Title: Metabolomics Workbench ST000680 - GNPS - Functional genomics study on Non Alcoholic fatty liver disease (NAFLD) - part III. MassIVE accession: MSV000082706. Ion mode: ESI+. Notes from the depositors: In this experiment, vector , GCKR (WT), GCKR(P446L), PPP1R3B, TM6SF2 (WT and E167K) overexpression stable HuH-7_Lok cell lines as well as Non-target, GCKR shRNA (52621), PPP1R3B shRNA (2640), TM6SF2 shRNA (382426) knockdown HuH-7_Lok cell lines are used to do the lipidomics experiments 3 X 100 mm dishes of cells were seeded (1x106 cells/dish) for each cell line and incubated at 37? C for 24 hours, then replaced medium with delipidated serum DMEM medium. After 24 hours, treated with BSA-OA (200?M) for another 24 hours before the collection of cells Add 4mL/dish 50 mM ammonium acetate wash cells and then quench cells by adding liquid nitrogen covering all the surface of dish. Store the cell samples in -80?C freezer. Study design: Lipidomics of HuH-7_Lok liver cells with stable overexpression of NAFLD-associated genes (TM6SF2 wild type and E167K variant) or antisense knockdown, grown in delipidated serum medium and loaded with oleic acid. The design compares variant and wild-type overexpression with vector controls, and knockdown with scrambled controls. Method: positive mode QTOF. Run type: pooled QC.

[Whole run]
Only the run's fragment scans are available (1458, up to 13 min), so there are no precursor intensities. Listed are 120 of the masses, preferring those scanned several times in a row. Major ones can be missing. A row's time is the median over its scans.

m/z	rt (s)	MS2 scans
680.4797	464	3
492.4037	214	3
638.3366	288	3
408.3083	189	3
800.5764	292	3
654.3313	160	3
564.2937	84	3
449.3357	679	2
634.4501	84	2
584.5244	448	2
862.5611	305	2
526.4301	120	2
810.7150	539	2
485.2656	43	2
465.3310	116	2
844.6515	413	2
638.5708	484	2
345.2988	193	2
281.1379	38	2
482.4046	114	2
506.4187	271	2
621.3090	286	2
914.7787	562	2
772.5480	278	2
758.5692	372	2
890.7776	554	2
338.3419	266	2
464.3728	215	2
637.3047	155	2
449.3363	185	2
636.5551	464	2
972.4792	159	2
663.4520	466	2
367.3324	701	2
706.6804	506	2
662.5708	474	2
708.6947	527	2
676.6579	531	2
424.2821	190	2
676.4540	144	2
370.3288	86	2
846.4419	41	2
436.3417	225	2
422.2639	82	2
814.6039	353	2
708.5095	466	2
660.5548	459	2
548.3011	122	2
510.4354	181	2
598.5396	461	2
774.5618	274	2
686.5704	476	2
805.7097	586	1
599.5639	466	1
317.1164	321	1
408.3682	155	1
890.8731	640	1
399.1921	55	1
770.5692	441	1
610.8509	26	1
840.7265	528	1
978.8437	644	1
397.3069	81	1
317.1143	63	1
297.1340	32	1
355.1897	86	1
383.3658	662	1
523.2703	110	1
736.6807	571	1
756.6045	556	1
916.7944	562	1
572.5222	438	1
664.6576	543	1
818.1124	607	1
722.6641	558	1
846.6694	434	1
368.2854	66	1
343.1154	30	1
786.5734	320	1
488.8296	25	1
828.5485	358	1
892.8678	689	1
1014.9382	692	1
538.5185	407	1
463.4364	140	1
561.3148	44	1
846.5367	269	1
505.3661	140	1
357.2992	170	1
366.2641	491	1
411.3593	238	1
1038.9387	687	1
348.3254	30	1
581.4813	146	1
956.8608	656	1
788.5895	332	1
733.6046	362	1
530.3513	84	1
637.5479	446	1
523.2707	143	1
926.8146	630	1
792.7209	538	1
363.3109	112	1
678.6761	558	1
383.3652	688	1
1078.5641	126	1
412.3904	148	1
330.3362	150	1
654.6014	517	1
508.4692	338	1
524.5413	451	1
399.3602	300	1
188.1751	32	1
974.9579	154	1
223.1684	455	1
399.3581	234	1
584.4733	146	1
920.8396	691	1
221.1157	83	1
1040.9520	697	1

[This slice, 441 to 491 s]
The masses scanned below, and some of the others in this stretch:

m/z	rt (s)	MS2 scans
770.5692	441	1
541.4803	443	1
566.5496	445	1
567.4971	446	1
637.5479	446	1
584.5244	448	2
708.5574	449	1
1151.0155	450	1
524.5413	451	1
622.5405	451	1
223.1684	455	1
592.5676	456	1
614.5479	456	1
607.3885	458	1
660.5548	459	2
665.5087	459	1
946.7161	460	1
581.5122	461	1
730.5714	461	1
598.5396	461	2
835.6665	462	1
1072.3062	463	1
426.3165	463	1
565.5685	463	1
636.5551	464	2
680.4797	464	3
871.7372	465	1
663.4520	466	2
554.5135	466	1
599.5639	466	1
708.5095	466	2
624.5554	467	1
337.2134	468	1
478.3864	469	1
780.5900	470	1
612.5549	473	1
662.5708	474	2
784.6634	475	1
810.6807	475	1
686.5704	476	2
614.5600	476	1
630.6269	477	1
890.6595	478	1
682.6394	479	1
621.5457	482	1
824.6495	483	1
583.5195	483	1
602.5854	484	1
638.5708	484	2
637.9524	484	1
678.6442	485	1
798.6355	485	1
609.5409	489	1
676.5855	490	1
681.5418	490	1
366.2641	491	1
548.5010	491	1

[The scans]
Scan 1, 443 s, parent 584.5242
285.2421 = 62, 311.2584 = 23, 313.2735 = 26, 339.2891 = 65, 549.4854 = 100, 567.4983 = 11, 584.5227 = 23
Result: Level 3: DG 32:1 | C35H66O5 | [M+NH4]+.
Fragment ions: 285.2421 C17H33O3+; 311.2584 C19H35O3+; 313.2735 C19H37O3+; 339.2891 C21H39O3+; 549.4854 C35H65O4+ loss of H2O + NH3; 567.4983 C35H67O5+ loss of NH3; 584.5227 C35H70NO5+ (precursor)

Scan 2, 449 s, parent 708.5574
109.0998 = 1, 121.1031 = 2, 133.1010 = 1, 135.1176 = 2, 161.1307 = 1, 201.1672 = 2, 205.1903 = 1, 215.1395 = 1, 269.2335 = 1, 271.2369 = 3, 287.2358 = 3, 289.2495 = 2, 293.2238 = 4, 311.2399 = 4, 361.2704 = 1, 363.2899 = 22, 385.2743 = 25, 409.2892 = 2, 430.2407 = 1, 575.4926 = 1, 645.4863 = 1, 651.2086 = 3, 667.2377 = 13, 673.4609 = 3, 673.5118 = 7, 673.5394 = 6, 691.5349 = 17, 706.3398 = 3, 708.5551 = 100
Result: Ion formula probably C45H74NO5+. A better scan would help confirm this.

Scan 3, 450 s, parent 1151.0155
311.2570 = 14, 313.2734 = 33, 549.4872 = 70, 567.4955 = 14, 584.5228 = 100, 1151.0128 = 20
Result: Elutes with scan 1, and the two masses fit one molecule, C35H66O5, as [M+NH4]+ there and [2M+NH4]+ here. The ion is then C70H136NO10+.

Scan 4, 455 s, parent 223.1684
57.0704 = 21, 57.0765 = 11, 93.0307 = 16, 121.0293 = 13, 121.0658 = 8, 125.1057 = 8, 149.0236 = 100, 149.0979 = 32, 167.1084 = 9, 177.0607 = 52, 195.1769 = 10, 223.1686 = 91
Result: Ion formula probably C14H23O2+. The call may need more than this one scan. Much of the strong signal is not assigned to this ion.

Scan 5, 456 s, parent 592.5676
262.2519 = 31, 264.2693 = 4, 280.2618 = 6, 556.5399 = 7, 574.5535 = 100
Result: Tentatively the lipid Cer 38:2;O2 (C38H73NO3, [M+H]+).
Fragment ions: 262.2519 C18H32N+; 264.2693 C18H34N+; 280.2618 C18H34NO+; 574.5535 C38H72NO2+ loss of H2O

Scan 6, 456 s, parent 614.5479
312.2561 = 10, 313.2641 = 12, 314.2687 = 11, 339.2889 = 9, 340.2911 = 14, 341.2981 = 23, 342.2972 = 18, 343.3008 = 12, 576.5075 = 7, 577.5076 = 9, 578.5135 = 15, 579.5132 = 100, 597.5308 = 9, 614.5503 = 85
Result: Elutes with scan 5, and together they fit one molecule, C38H73NO3, as [M+H]+ there and [M+Na]+ here. Tentatively the lipid Cer 38:2;O2 (C38H73NO3, [M+Na]+). This ion alone may not settle the call.
Fragment ions: 314.2687 C18H36NO3+; 339.2889 C21H39O3+; 614.5503 C38H73NNaO3+ (precursor)

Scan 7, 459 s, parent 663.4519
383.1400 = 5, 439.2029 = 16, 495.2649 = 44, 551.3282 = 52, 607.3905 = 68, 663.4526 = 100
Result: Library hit: Tris(2,4-di-tert-butylphenyl)phosphate; C42H63O4P; [M+H]+; c1c(C(C)(C)C)ccc(OP(=O)(Oc2ccc(C(C)(C)C)cc2C(C)(C)C)Oc2ccc(C(C)(C)C)cc2C(C)(C)C)c1C(C)(C)C.
Fragment ions: 383.1400 C22H24O4P+; 439.2029 C26H32O4P+; 495.2649 C30H40O4P+ loss of C12H24; 551.3282 C34H48O4P+ loss of C8H16; 607.3905 C38H56O4P+ loss of C4H8; 663.4526 C42H64O4P+ (precursor)

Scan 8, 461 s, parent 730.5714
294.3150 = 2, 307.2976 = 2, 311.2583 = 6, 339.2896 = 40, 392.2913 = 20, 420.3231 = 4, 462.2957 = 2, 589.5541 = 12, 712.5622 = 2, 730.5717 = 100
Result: Tentatively the lipid PE O-36:2 (C41H80NO7P, [M+H]+).
Fragment ions: 294.3150 C20H40N+; 307.2976 C21H39O+; 311.2583 C19H35O3+; 339.2896 C21H39O3+; 392.2913 C20H43NO4P+; 420.3231 C22H47NO4P+; 462.2957 C23H45NO6P+; 589.5541 C39H73O3+ loss of C2H8NO4P; 712.5622 C41H79NO6P+ loss of H2O; 730.5717 C41H81NO7P+ (precursor)

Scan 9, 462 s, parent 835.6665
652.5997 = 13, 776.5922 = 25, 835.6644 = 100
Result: Likely the lipid SM 42:2;O2 (C47H93N2O6P, [M+Na]+).
Fragment ions: 776.5922 C44H84NNaO6P+ loss of C3H9N; 835.6644 C47H93N2NaO6P+ (precursor)

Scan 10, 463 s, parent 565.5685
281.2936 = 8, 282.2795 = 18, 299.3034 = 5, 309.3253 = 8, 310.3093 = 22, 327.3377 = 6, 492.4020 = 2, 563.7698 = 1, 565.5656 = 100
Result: Likely N-[2-(hexadecanoylamino)ethyl]octadecanamide, CCCCCCCCCCCCCCCCCC(=O)NCCNC(=O)CCCCCCCCCCCCCCC or a close isomer (C36H72N2O2, [M+H]+).
Fragment ions: 281.2936 C18H37N2+; 282.2795 C18H36NO+; 309.3253 C20H41N2+; 310.3093 C20H40NO+; 327.3377 C20H43N2O+; 565.5656 C36H73N2O2+ (precursor)

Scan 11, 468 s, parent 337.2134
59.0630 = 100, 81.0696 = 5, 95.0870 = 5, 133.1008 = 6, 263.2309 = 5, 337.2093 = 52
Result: By mass alone: 133.1008 C10H13+, 81.0696 C6H9+.

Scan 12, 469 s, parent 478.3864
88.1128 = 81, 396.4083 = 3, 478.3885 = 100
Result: Ion formula probably C29H52NO4+. Class: Steroids and steroid derivatives. A better scan would help confirm this.
Fragment ions: 88.1128 C5H14N+; 478.3885 C29H52NO4+ (precursor)

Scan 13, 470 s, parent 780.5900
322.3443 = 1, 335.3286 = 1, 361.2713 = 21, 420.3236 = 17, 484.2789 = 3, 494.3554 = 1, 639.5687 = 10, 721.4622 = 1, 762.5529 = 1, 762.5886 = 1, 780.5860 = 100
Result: The ion is C45H83NO7P+. Class: Glycerophospholipids.
Fragment ions: 639.5687 C43H75O3+ loss of C2H8NO4P; 780.5860 C45H83NO7P+ (precursor)

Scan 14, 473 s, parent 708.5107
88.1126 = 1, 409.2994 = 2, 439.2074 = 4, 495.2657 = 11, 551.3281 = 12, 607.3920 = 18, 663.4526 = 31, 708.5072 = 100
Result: Tentative formulas, best first: C44H71NO4P+ 0.11. Mass differences fit C2H7N to 663.4526.

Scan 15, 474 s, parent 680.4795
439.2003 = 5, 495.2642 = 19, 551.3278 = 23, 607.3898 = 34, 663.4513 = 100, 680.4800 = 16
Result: This mass peaks at the same time as that of scan 7, and together they fit one molecule, C42H63O4P, as [M+H]+ there and [M+NH4]+ here. Likely Tris(2,4-di-tert-butylphenyl)phosphate, CC(C)(C)c1ccc(OP(=O)(Oc2ccc(C(C)(C)C)cc2C(C)(C)C)Oc2ccc(C(C)(C)C)cc2C(C)(C)C)c(C(C)(C)C)c1 (C42H63O4P, [M+NH4]+). Class: Organic phosphoric acids and derivatives.
Fragment ions: 439.2003 C26H32O4P+; 495.2642 C30H40O4P+ loss of C12H27N; 551.3278 C34H48O4P+ loss of C8H19N; 607.3898 C38H56O4P+ loss of C4H11N; 663.4513 C42H64O4P+ loss of NH3; 680.4800 C42H67NO4P+ (precursor)
Structure candidates for C42H63O4P [M+NH4]+, most likely first: Tris(2,4-di-tert-butylphenyl)phosphate, CC(C)(C)c1ccc(OP(=O)(Oc2ccc(C(C)(C)C)cc2C(C)(C)C)Oc2ccc(C(C)(C)C)cc2C(C)(C)C)c(C(C)(C)C)c1, p=0.73; tris(3,5-ditert-butylphenyl) phosphate, CC(C)(C)c1cc(OP(=O)(Oc2cc(C(C)(C)C)cc(C(C)(C)C)c2)Oc2cc(C(C)(C)C)cc(C(C)(C)C)c2)cc(C(C)(C)C)c1, p=0.04; none of these, p=0.23

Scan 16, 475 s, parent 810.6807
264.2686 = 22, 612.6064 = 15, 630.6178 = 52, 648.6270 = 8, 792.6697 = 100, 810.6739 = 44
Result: Tentatively the lipid HexCer 42:2;O2 (C48H91NO8, [M+H]+).
Fragment ions: 264.2686 C18H34N+; 612.6064 C42H78NO+ loss of C6H14O7; 630.6178 C42H80NO2+ loss of C6H12O6; 648.6270 C42H82NO3+ loss of C6H10O5; 792.6697 C48H90NO7+ loss of H2O; 810.6739 C48H92NO8+ (precursor)

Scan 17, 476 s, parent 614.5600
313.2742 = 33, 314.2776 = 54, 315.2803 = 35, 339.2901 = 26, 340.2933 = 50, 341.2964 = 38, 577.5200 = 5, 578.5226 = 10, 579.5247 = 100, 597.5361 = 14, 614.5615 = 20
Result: Ion formula probably C37H74NO5+. The selected precursor is its M+2 isotope peak.

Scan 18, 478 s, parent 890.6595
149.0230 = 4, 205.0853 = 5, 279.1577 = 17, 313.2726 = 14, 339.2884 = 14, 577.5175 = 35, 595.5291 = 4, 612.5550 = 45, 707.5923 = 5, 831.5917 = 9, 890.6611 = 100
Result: C50H94NNaO8P+; most likely C50H94NO8P as [M+Na]+. No structure assigned. Class: Glycerophospholipids.
Fragment ions: 149.0230 C8H5O3+; 205.0853 C12H13O3+; 313.2726 C19H37O3+; 612.5550 C37H74NO5+; 890.6611 C50H94NNaO8P+ (precursor)

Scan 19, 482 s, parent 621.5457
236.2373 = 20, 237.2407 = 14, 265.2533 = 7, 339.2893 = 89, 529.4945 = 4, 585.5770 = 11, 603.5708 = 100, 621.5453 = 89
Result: The ion is C39H73O5+.

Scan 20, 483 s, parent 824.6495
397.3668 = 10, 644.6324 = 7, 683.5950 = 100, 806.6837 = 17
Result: Ion formula probably C48H91NO7P+.
Fragment ions: 397.3668 C25H49O3+; 644.6324 C43H82NO2+ loss of C5H9O5P; 683.5950 C45H79O4+

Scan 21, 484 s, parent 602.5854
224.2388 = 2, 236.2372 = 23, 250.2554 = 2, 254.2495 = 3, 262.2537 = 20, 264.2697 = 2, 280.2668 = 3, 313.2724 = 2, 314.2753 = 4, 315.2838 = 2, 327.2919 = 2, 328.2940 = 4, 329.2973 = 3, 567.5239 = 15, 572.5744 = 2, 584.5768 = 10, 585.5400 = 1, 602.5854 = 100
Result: Tentatively the lipid Cer 40:2;O2 (C40H77NO3, [M+H-H2O]+).
Fragment ions: 236.2372 C16H30N+; 262.2537 C18H32N+; 264.2697 C18H34N+; 572.5744 C39H74NO+ loss of CH2O; 584.5768 C40H74NO+ loss of H2O; 602.5854 C40H76NO2+ (precursor)

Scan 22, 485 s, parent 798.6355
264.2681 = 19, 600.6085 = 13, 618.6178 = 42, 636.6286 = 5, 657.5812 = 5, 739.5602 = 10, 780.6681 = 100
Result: Ion formula probably C44H90NNaO7P+. This ion alone may not settle the call.

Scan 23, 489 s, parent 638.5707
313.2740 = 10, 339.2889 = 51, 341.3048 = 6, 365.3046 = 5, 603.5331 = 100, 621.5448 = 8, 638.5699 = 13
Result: Level 3: DG 18:1_18:1 | C39H72O5 | [M+NH4]+.
Fragment ions: 313.2740 C19H37O3+; 339.2889 C21H39O3+; 341.3048 C21H41O3+; 365.3046 C23H41O3+; 603.5331 C39H71O4+ loss of H2O + NH3; 621.5448 C39H73O5+ loss of NH3; 638.5699 C39H76NO5+ (precursor)

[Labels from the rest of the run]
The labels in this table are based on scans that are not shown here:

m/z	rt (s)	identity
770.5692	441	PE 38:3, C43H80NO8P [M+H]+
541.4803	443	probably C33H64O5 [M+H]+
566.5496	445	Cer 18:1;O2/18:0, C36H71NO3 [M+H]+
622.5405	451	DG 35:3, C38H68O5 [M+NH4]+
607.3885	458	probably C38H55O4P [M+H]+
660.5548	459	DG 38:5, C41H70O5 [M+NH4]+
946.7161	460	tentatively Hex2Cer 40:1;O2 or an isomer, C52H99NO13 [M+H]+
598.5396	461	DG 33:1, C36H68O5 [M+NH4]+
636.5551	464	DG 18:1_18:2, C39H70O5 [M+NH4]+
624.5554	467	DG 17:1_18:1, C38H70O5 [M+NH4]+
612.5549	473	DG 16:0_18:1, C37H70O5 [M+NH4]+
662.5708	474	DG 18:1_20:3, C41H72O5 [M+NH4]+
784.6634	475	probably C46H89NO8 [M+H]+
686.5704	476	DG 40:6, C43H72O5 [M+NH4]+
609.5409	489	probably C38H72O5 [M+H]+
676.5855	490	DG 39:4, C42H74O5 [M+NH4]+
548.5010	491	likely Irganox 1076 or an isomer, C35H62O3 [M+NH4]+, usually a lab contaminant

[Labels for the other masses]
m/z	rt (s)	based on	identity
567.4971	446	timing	probably [M+H]+ of the molecule that gives 584.5244 (DG 32:1)
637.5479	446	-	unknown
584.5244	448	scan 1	DG 32:1, C35H66O5 [M+NH4]+
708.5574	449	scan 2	tentatively C45H74NO5+
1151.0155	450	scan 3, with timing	probably [2M+NH4]+ of the molecule that gives 584.5244 (DG 32:1)
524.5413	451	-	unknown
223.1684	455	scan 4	tentatively C14H23O2+ (the spectrum may be mixed)
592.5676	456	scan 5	tentatively Cer 38:2;O2, C38H73NO3 [M+H]+
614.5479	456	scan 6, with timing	probably [M+Na]+ of the molecule that gives 592.5676 (tentatively Cer 38:2;O2)
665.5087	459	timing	probably [M+Na]+ of the molecule that gives 660.5548 (DG 38:5)
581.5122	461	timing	probably [M+H]+ of the molecule that gives 598.5396 (DG 33:1)
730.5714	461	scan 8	tentatively PE O-36:2, C41H80NO7P [M+H]+
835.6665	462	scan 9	likely SM 42:2;O2, C47H93N2O6P [M+Na]+
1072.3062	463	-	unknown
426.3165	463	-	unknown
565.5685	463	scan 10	likely N-[2-(hexadecanoylamino)ethyl]octadecanamide or an isomer, C36H72N2O2 [M+H]+, usually a lab contaminant
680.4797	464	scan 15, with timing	probably [M+NH4]+ of the molecule that gives 663.4520 (putatively Tris(2,4-di-tert-butylphenyl)phosphate), usually a lab contaminant
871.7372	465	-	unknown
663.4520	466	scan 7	putatively Tris(2,4-di-tert-butylphenyl)phosphate, C42H63O4P [M+H]+, usually a lab contaminant
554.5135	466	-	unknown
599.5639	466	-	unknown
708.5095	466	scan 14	unknown
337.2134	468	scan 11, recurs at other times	unknown (perhaps background, or a peak's tail)
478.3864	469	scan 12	tentatively C29H52NO4+
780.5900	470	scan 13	C45H83NO7P+
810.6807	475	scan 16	tentatively HexCer 42:2;O2, C48H91NO8 [M+H]+
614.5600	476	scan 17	perhaps an isotope peak of C37H74NO5+
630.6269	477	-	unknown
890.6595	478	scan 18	probably C50H94NO8P [M+Na]+
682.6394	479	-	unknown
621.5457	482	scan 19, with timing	probably [M+H]+ of the molecule that gives 638.5708 (DG 18:1_18:1)
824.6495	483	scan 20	tentatively C48H91NO7P+
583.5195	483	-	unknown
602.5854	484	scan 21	tentatively Cer 40:2;O2, C40H77NO3 [M+H-H2O]+
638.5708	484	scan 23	DG 18:1_18:1, C39H72O5 [M+NH4]+
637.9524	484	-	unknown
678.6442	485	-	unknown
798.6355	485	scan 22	tentatively C44H90NNaO7P+
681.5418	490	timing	probably [M+Na]+ of the molecule that gives 676.5855 (DG 39:4)
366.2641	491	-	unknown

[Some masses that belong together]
- At 448 s, 3 masses probably come from one molecule, DG 32:1 (C35H66O5): 584.5244 [M+NH4]+, 567.4971 [M+H]+ and 1151.0155 [2M+NH4]+.
- At 456 s, 2 masses probably come from one molecule, tentatively Cer 38:2;O2 (C38H73NO3): 592.5676 [M+H]+ and 614.5479 [M+Na]+.
- At 459 s, 2 masses probably come from one molecule, DG 38:5 (C41H70O5): 660.5548 [M+NH4]+ and 665.5087 [M+Na]+.
- At 461 s, 2 masses probably come from one molecule, DG 33:1 (C36H68O5): 598.5396 [M+NH4]+ and 581.5122 [M+H]+.
- At 466 s, 2 masses probably come from one molecule, putatively Tris(2,4-di-tert-butylphenyl)phosphate (C42H63O4P), usually a lab contaminant: 663.4520 [M+H]+ and 680.4797 [M+NH4]+.
- At 484 s, 2 masses probably come from one molecule, DG 18:1_18:1 (C39H72O5): 638.5708 [M+NH4]+ and 621.5457 [M+H]+.
- At 490 s, 2 masses probably come from one molecule, DG 39:4 (C42H74O5): 676.5855 [M+NH4]+ and 681.5418 [M+Na]+.